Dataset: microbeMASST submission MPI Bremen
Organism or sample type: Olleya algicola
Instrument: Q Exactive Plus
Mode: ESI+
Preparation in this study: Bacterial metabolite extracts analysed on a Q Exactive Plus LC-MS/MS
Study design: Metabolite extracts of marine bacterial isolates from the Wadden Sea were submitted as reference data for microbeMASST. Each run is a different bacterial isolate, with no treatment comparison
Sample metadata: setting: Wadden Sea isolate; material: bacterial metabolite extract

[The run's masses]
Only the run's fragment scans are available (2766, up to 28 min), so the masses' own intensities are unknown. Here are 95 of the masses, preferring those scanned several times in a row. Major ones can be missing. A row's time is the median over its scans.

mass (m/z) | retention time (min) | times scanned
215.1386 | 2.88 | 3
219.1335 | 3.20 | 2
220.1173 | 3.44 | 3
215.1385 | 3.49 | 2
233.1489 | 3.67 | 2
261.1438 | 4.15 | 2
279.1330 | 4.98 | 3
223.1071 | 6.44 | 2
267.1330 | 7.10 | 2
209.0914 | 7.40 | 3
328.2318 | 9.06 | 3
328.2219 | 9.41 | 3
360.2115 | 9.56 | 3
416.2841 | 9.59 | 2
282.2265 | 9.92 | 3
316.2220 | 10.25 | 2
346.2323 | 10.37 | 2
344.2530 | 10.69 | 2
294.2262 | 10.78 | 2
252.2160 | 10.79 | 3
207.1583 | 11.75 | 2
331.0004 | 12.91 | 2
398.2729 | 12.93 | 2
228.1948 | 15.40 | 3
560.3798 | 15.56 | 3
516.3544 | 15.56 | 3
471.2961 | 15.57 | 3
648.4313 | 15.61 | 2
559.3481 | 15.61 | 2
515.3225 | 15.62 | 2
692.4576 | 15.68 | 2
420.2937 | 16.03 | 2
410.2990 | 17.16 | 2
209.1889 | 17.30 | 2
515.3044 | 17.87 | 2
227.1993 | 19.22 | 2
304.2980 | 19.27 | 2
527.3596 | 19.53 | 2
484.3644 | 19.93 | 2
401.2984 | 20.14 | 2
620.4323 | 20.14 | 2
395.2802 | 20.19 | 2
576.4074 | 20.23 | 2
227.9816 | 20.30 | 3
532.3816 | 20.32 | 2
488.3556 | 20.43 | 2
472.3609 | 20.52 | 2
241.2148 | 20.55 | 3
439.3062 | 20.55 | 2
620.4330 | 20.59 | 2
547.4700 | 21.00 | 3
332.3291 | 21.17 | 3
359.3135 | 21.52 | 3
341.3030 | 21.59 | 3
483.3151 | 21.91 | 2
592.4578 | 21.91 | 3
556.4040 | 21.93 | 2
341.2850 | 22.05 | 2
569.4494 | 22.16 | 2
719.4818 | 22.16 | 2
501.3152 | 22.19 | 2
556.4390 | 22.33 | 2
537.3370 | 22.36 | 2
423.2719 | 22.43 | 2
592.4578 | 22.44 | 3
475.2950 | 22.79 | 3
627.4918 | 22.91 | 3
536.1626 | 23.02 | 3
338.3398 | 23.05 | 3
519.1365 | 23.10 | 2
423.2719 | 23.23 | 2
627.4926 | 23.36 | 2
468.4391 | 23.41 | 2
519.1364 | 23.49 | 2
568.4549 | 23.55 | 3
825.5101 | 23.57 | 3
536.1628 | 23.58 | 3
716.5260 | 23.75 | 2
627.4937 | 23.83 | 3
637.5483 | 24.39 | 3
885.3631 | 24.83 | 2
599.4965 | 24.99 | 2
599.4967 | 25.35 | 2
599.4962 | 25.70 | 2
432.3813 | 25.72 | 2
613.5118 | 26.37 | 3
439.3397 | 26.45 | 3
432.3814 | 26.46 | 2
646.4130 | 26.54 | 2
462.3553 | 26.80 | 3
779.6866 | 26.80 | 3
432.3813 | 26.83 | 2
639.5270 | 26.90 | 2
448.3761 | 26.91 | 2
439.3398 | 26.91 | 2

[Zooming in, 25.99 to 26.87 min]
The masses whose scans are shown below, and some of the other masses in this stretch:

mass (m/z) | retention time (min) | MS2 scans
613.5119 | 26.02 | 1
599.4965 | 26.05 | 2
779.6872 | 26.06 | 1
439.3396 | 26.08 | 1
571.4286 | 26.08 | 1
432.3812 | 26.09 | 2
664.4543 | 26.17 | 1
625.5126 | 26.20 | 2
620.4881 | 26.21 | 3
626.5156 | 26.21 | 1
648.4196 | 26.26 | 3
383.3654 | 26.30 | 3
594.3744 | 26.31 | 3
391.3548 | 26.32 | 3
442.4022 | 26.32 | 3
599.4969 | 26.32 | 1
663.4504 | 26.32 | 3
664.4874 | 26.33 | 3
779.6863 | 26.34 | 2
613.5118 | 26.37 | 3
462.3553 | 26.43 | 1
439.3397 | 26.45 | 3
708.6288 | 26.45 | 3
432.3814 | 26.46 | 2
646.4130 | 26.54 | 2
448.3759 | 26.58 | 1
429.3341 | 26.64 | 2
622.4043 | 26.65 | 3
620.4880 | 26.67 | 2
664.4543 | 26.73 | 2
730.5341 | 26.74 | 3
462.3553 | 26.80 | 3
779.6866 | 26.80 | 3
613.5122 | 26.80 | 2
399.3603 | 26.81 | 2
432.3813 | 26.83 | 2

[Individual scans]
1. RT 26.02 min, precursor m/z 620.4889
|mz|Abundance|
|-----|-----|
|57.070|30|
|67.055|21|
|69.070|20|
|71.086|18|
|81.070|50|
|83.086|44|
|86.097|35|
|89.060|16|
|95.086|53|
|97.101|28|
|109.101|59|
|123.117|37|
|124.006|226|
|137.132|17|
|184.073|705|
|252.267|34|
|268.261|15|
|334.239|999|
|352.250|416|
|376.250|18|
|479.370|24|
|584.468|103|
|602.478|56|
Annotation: Level 4: C34H69NO6S | [M+H]+.
Annotated peaks:
- 602.478 C34H68NO5S+
- 584.468 C34H66NO4S+
- 352.250 C17H38NO4S+
- 334.239 C17H36NO3S+
- 124.006 C2H6NO3S+
- 109.101 C8H13+
- 95.086 C7H11+
- 83.086 C6H11+
- 81.070 C6H9+

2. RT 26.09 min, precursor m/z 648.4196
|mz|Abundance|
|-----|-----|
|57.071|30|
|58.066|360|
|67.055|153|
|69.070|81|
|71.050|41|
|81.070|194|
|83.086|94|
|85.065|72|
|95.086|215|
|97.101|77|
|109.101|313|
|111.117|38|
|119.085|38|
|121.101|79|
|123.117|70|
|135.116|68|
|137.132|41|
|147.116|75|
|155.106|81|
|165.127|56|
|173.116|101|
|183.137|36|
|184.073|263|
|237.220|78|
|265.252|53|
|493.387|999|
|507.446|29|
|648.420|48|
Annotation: Ion C33H63NO9P+, likely [M+H]+ of C33H62NO9P; structure open. (p = 0.93). Class: Glycerophospholipids.
Annotated peaks:
- 648.420 C33H63NO9P+ precursor
- 493.387 C30H53O5+
- 265.252 C18H33O+
- 237.220 C16H29O+
- 184.073 C5H15NO4P+
- 173.116 C9H17O3+
- 165.127 C11H17O+
- 155.106 C9H15O2+
- 147.116 C11H15+
- 137.132 C10H17+
- 135.116 C10H15+
- 123.117 C9H15+
- 121.101 C9H13+
- 109.101 C8H13+
- 97.101 C7H13+
- 95.086 C7H11+
- 85.065 C5H9O+
- 83.086 C6H11+
- 81.070 C6H9+
- 71.050 C4H7O+
- 69.070 C5H9+
- 67.055 C5H7+
- 58.066 C3H8N+
Possible structures for C33H62NO9P [M+H]+ (probability):
- CCCCCCCCC=CCCCCCCCC(=O)OCC(COP(=O)(O)OCCNC)OC(=O)CCCCCCCC=O (in silico) (0.15)
- other (0.85)

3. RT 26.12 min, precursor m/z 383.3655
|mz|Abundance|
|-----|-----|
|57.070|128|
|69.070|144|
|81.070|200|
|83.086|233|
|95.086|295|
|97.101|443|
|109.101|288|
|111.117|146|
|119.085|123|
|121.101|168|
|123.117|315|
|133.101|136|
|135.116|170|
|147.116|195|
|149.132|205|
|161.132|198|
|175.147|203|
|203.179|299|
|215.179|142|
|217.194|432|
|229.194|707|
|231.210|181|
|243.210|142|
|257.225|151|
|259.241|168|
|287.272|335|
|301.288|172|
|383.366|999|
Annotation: Ion formula C28H47+; adduct and structure open. (p = 0.97).
Annotated peaks:
- 383.366 C28H47+ precursor
- 301.288 C22H37+
- 287.272 C21H35+
- 259.241 C19H31+
- 257.225 C19H29+
- 243.210 C18H27+
- 231.210 C17H27+
- 229.194 C17H25+
- 217.194 C16H25+
- 215.179 C16H23+
- 203.179 C15H23+
- 175.147 C13H19+
- 161.132 C12H17+
- 149.132 C11H17+
- 147.116 C11H15+
- 135.116 C10H15+
- 133.101 C10H13+
- 123.117 C9H15+
- 121.101 C9H13+
- 119.085 C9H11+
- 111.117 C8H15+
- 109.101 C8H13+
- 97.101 C7H13+
- 95.086 C7H11+
- 83.086 C6H11+
- 81.070 C6H9+
- 69.070 C5H9+
- 57.070 C4H9+

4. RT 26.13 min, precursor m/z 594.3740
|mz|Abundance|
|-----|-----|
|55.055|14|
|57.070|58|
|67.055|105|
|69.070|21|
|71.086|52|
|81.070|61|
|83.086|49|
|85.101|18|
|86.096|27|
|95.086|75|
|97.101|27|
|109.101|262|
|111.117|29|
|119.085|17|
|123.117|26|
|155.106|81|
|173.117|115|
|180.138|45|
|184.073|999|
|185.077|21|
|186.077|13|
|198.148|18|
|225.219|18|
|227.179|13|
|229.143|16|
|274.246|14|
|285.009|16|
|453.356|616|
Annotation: Ion formula C29H57NO9P+; adduct and structure open. (p = 1.00). Class: Glycerophospholipids.
Annotated peaks:
- 453.356 C27H49O5+
- 184.073 C5H15NO4P+
- 180.138 C11H18NO+
- 173.117 C9H17O3+
- 155.106 C9H15O2+
- 109.101 C8H13+
- 95.086 C7H11+
- 83.086 C6H11+
- 81.070 C6H9+
- 71.086 C5H11+
- 67.055 C5H7+
- 57.070 C4H9+

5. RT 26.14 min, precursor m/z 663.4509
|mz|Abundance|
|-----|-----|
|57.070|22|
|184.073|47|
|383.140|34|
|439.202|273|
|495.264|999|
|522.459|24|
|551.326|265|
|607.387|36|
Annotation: C42H63O4P, seen as [M+H]+. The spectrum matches Tris(2,4-di-tert-butylphenyl)phosphate, c1cc(OP(=O)(Oc2ccc(C(C)(C)C)cc2C(C)(C)C)Oc2ccc(C(C)(C)C)cc2C(C)(C)C)c(C(C)(C)C)cc1C(C)(C)C (MSI level 2). Compound class: Organic phosphoric acids and derivatives.
Annotated peaks:
- 551.326 C34H48O4P+
- 495.264 C30H40O4P+
- 439.202 C26H32O4P+
- 383.140 C22H24O4P+

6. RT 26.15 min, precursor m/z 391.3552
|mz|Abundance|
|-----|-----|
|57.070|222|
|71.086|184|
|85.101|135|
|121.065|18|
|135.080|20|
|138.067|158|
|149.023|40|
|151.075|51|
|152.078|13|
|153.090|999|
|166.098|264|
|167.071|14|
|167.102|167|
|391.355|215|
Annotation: Ion formula probably C26H47O2+. (p = 0.73).
Annotated peaks:
- 391.355 C26H47O2+ precursor
- 166.098 C10H14O2+•
- 153.090 C9H13O2+
- 151.075 C9H11O2+
- 138.067 C8H10O2+•
- 85.101 C6H13+
- 71.086 C5H11+
- 57.070 C4H9+

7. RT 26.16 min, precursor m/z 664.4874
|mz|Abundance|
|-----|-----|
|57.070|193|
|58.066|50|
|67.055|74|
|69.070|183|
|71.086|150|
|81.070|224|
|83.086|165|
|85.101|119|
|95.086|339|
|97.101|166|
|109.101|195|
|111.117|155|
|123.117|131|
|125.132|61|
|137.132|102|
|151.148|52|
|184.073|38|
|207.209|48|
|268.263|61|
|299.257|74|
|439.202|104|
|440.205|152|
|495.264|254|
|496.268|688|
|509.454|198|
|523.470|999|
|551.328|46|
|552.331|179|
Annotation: PE 30:0, C35H70NO8P, [M+H]+; phosphatidylethanolamine by its class-specific fragments.
Annotated peaks:
- 523.470 C33H63O4+
- 509.454 C32H61O4+
- 299.257 C18H35O3+
- 268.263 C17H34NO+
- 207.209 C15H27+
- 151.148 C11H19+
- 137.132 C10H17+
- 125.132 C9H17+
- 123.117 C9H15+
- 111.117 C8H15+
- 109.101 C8H13+
- 97.101 C7H13+
- 95.086 C7H11+
- 85.101 C6H13+
- 83.086 C6H11+
- 81.070 C6H9+
- 71.086 C5H11+
- 69.070 C5H9+
- 67.055 C5H7+
- 58.066 C3H8N+
- 57.070 C4H9+

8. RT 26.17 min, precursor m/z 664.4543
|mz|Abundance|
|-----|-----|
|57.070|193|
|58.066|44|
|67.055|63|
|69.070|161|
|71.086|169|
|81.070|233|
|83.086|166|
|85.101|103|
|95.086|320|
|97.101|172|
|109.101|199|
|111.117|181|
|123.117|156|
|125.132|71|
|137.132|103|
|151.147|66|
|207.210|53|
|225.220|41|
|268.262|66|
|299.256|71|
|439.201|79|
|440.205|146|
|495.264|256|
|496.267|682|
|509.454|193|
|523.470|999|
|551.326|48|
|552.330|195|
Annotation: Ion formula probably C42H64O4P+. What was isolated is the M+1 isotope of that ion. (p = 0.57)

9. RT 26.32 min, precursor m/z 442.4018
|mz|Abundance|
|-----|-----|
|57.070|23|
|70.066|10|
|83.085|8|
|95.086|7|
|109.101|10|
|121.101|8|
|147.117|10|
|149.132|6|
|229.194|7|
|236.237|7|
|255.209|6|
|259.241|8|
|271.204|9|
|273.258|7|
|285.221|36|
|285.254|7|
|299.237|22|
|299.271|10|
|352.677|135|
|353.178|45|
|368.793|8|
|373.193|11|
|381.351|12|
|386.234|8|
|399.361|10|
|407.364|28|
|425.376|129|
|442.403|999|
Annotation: Mass differences fit NH3 to 425.376. Small ions: 147.117 C11H15+, 121.101 C9H13+, 109.101 C8H13+, 95.086 C7H11+, 83.085 C6H11+, 70.066 C4H8N+, 57.070 C4H9+. No formula scored well. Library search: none.

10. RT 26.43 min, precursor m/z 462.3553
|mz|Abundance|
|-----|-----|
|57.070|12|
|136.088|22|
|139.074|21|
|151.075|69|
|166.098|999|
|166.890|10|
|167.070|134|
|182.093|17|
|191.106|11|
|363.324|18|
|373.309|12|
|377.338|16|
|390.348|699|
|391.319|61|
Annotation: Ranked ion formulas (unconfirmed): C28H48NO4+, score 0.87. The first would be C28H47NO4 as [M+H]+. Assuming C28H48NO4+: assigned ions: 391.319 C25H43O3+, 167.070 C9H11O3+, 151.075 C9H11O2+. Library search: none.

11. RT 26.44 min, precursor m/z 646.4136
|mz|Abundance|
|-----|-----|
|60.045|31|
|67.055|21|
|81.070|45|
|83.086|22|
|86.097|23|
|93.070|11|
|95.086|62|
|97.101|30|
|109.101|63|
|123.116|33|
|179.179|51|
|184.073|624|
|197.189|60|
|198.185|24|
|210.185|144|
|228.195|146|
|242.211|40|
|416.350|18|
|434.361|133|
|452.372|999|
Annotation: Small ions: 109.101 C8H13+, 95.086 C7H11+. No formula scored well. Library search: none.

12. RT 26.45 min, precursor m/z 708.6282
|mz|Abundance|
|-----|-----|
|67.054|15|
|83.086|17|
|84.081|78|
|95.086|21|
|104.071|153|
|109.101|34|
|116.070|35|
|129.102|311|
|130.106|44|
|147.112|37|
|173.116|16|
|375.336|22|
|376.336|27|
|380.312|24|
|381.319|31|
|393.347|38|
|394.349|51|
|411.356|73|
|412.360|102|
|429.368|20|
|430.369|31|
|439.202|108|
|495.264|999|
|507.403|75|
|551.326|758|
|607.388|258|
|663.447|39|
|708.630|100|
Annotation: Ion formula probably C43H83N2O5+. What was isolated is the M+1 isotope of that ion.

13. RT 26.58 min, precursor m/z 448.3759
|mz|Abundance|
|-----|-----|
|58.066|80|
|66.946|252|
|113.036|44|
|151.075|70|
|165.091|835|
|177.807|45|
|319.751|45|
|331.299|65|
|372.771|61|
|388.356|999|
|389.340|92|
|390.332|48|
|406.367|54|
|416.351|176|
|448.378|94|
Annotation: Ion formula probably C28H50NO3+. (p = 0.71).
Annotated peaks:
- 448.378 C28H50NO3+ precursor
- 416.351 C27H46NO2+
- 406.367 C26H48NO2+
- 389.340 C26H45O2+
- 388.356 C26H46NO+
- 331.299 C23H39O+
- 165.091 C10H13O2+
- 151.075 C9H11O2+
- 58.066 C3H8N+
Possible structures for C28H49NO3 [M+H]+ (probability):
- N-[2-(3,4-dimethoxyphenyl)ethyl]octadecanamide, CCCCCCCCCCCCCCCCCC(=O)NCCc1ccc(OC)c(OC)c1 (0.40)
- other (0.60)

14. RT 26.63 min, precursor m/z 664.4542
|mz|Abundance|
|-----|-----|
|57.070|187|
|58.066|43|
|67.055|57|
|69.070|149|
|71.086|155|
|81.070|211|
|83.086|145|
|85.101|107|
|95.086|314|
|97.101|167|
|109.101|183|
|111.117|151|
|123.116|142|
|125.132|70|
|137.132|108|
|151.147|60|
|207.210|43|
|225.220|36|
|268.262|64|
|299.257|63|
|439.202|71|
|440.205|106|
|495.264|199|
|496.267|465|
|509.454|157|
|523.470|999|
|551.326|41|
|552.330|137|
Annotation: Small ions: 151.147 C11H19+, 137.132 C10H17+, 125.132 C9H17+, 123.116 C9H15+, 111.117 C8H15+, 109.101 C8H13+, 97.101 C7H13+, 95.086 C7H11+, 85.101 C6H13+, 83.086 C6H11+, 81.070 C6H9+, 71.086 C5H11+, 69.070 C5H9+, 67.055 C5H7+, 57.070 C4H9+. Ranked ion formulas (unconfirmed): C34H67NO9P+, score 0.15. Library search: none.

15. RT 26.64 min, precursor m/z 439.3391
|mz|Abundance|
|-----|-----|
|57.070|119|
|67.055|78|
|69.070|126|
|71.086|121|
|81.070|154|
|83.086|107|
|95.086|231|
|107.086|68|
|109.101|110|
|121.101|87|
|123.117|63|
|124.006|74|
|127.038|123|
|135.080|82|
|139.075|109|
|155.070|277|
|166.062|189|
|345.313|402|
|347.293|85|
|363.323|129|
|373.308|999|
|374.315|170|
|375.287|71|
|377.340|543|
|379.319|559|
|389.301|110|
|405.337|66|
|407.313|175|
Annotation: Ion C26H47O5+, likely [M+H]+ of C26H46O5; structure open. (p = 0.82).
Annotated peaks:
- 379.319 C24H43O3+
- 377.340 C25H45O2+
- 375.287 C24H39O3+
- 373.308 C25H41O2+
- 347.293 C23H39O2+
- 345.313 C24H41O+
- 166.062 C9H10O3+•
- 155.070 C8H11O3+
- 139.075 C8H11O2+
- 135.080 C9H11O+
- 127.038 C6H7O3+
- 123.117 C9H15+
- 121.101 C9H13+
- 109.101 C8H13+
- 107.086 C8H11+
- 95.086 C7H11+
- 83.086 C6H11+
- 81.070 C6H9+
- 71.086 C5H11+
- 69.070 C5H9+
- 67.055 C5H7+
- 57.070 C4H9+

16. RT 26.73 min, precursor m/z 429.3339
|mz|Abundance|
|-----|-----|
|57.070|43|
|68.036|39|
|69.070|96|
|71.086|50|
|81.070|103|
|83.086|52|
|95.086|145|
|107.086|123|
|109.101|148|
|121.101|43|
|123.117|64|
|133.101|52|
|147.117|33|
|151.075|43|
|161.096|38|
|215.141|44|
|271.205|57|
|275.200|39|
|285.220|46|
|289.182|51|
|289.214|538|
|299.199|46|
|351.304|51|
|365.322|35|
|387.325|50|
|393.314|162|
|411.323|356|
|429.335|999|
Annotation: Ion formula C28H45O3+; adduct and structure open. (p = 1.00).
Annotated peaks:
- 429.335 C28H45O3+ precursor
- 393.314 C28H41O+
- 387.325 C26H43O2+
- 351.304 C26H39+
- 299.199 C20H27O2+
- 289.214 C19H29O2+
- 285.220 C20H29O+
- 275.200 C18H27O2+
- 271.205 C19H27O+
- 161.096 C11H13O+
- 151.075 C9H11O2+
- 147.117 C11H15+
- 133.101 C10H13+
- 123.117 C9H15+
- 121.101 C9H13+
- 109.101 C8H13+
- 107.086 C8H11+
- 95.086 C7H11+
- 83.086 C6H11+
- 81.070 C6H9+
- 71.086 C5H11+
- 69.070 C5H9+
- 57.070 C4H9+

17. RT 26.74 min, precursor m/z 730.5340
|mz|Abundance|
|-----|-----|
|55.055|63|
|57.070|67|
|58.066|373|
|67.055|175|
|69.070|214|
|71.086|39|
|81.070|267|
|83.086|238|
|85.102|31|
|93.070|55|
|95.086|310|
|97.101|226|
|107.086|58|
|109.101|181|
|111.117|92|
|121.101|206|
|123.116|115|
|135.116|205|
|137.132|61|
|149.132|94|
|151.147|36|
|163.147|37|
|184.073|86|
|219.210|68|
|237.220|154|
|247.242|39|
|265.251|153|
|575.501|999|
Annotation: Ion C40H77NO8P+, likely [M+H]+ of C40H76NO8P; structure open. (p = 0.99). Class: Glycerophospholipids.
Annotated peaks:
- 575.501 C37H67O4+
- 265.251 C18H33O+
- 237.220 C16H29O+
- 219.210 C16H27+
- 184.073 C5H15NO4P+
- 149.132 C11H17+
- 137.132 C10H17+
- 135.116 C10H15+
- 123.116 C9H15+
- 121.101 C9H13+
- 111.117 C8H15+
- 109.101 C8H13+
- 107.086 C8H11+
- 97.101 C7H13+
- 95.086 C7H11+
- 93.070 C7H9+
- 83.086 C6H11+
- 81.070 C6H9+
- 69.070 C5H9+
- 67.055 C5H7+
- 58.066 C3H8N+
- 57.070 C4H9+
- 55.055 C4H7+
Possible structures for C40H76NO8P [M+H]+ (probability):
- PE-NMe(18:1(11Z)/16:1(9Z)), CCCCCCC=CCCCCCCCCCC(=O)OCC(COP(=O)(O)OCCNC)OC(=O)CCCCCCCC=CCCCCCC (0.17)
- PE-NMe(16:1(9Z)/18:1(9Z)), CCCCCCC=CCCCCCCCC(=O)OCC(COP(=O)(O)OCCNC)OC(=O)CCCCCCCC=CCCCCCCCC (0.15)
- other (0.68)

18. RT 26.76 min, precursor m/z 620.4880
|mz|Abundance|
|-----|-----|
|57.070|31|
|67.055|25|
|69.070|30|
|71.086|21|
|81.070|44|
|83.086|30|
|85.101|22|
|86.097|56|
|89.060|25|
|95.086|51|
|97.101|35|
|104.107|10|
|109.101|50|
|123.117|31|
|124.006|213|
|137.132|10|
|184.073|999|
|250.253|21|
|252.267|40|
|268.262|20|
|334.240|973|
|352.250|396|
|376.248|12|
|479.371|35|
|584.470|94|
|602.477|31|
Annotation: Formula C34H69NO6S ([M+H]+), rings plus double bonds: 1. No structure assigned.
Annotated peaks:
- 584.470 C34H66NO4S+
- 352.250 C17H38NO4S+
- 334.240 C17H36NO3S+
- 124.006 C2H6NO3S+
- 109.101 C8H13+
- 95.086 C7H11+
- 86.097 C5H12N+
- 81.070 C6H9+

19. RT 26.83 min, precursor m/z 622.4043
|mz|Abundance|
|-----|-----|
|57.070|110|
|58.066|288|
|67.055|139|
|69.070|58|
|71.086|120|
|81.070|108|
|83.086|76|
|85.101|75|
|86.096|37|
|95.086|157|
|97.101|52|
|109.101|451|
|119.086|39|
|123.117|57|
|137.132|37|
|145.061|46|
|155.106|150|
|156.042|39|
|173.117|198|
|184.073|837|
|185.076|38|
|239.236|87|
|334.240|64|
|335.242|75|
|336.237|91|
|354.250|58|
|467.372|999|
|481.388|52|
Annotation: Ion formula C31H61NO9P+; adduct and structure open. (p = 0.98). Class: Glycerophospholipids.
Annotated peaks:
- 481.388 C29H53O5+
- 467.372 C28H51O5+
- 336.237 C16H34NO6+
- 335.242 C17H35O6+
- 239.236 C16H31O+
- 184.073 C5H15NO4P+
- 173.117 C9H17O3+
- 155.106 C9H15O2+
- 123.117 C9H15+
- 109.101 C8H13+
- 97.101 C7H13+
- 95.086 C7H11+
- 85.101 C6H13+
- 83.086 C6H11+
- 81.070 C6H9+
- 71.086 C5H11+
- 69.070 C5H9+
- 67.055 C5H7+
- 58.066 C3H8N+
- 57.070 C4H9+

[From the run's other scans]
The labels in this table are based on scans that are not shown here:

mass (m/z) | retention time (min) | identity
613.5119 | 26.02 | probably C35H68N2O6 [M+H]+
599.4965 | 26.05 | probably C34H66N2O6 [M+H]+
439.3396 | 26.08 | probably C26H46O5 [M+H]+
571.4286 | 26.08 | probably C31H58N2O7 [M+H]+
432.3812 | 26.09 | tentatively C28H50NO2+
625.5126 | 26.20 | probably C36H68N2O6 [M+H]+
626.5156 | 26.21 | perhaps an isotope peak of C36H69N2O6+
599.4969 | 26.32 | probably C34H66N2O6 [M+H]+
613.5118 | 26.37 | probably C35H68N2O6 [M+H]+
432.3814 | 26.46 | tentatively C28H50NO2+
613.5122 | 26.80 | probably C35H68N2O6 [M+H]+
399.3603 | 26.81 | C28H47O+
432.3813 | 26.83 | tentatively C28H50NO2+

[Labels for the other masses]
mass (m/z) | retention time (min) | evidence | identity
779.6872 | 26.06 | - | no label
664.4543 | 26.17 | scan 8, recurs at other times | perhaps an isotope peak of C42H64O4P+ (perhaps background, or a peak's tail)
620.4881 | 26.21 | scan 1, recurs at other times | probably C34H69NO6S [M+H]+ (perhaps background, or a peak's tail)
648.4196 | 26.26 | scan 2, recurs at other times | probably C33H62NO9P [M+H]+ (perhaps background, or a peak's tail)
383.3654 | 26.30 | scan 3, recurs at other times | C28H47+ (perhaps background, or a peak's tail)
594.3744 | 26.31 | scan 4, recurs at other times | C29H57NO9P+ (perhaps background, or a peak's tail)
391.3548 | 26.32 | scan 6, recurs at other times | tentatively C26H47O2+ (perhaps background, or a peak's tail)
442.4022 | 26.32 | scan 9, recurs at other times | no label (perhaps background, or a peak's tail)
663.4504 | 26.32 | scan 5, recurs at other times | putatively Tris(2,4-di-tert-butylphenyl)phosphate, C42H63O4P [M+H]+, usually a lab contaminant (perhaps background, or a peak's tail)
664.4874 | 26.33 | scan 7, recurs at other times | PE 30:0, C35H70NO8P [M+H]+ (perhaps background, or a peak's tail)
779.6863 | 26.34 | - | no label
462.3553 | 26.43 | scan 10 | no label
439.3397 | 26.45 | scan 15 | probably C26H46O5 [M+H]+
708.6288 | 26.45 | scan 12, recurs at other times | perhaps an isotope peak of C43H83N2O5+ (perhaps background, or a peak's tail)
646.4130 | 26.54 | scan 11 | no label
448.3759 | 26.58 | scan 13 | tentatively C28H50NO3+
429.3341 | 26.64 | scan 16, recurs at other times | C28H45O3+ (perhaps background, or a peak's tail)
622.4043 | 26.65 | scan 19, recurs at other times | C31H61NO9P+ (perhaps background, or a peak's tail)
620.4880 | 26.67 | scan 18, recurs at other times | probably C34H69NO6S [M+H]+ (perhaps background, or a peak's tail)
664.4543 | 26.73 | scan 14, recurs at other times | no label (perhaps background, or a peak's tail)
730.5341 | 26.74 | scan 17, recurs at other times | probably C40H76NO8P [M+H]+ (perhaps background, or a peak's tail)
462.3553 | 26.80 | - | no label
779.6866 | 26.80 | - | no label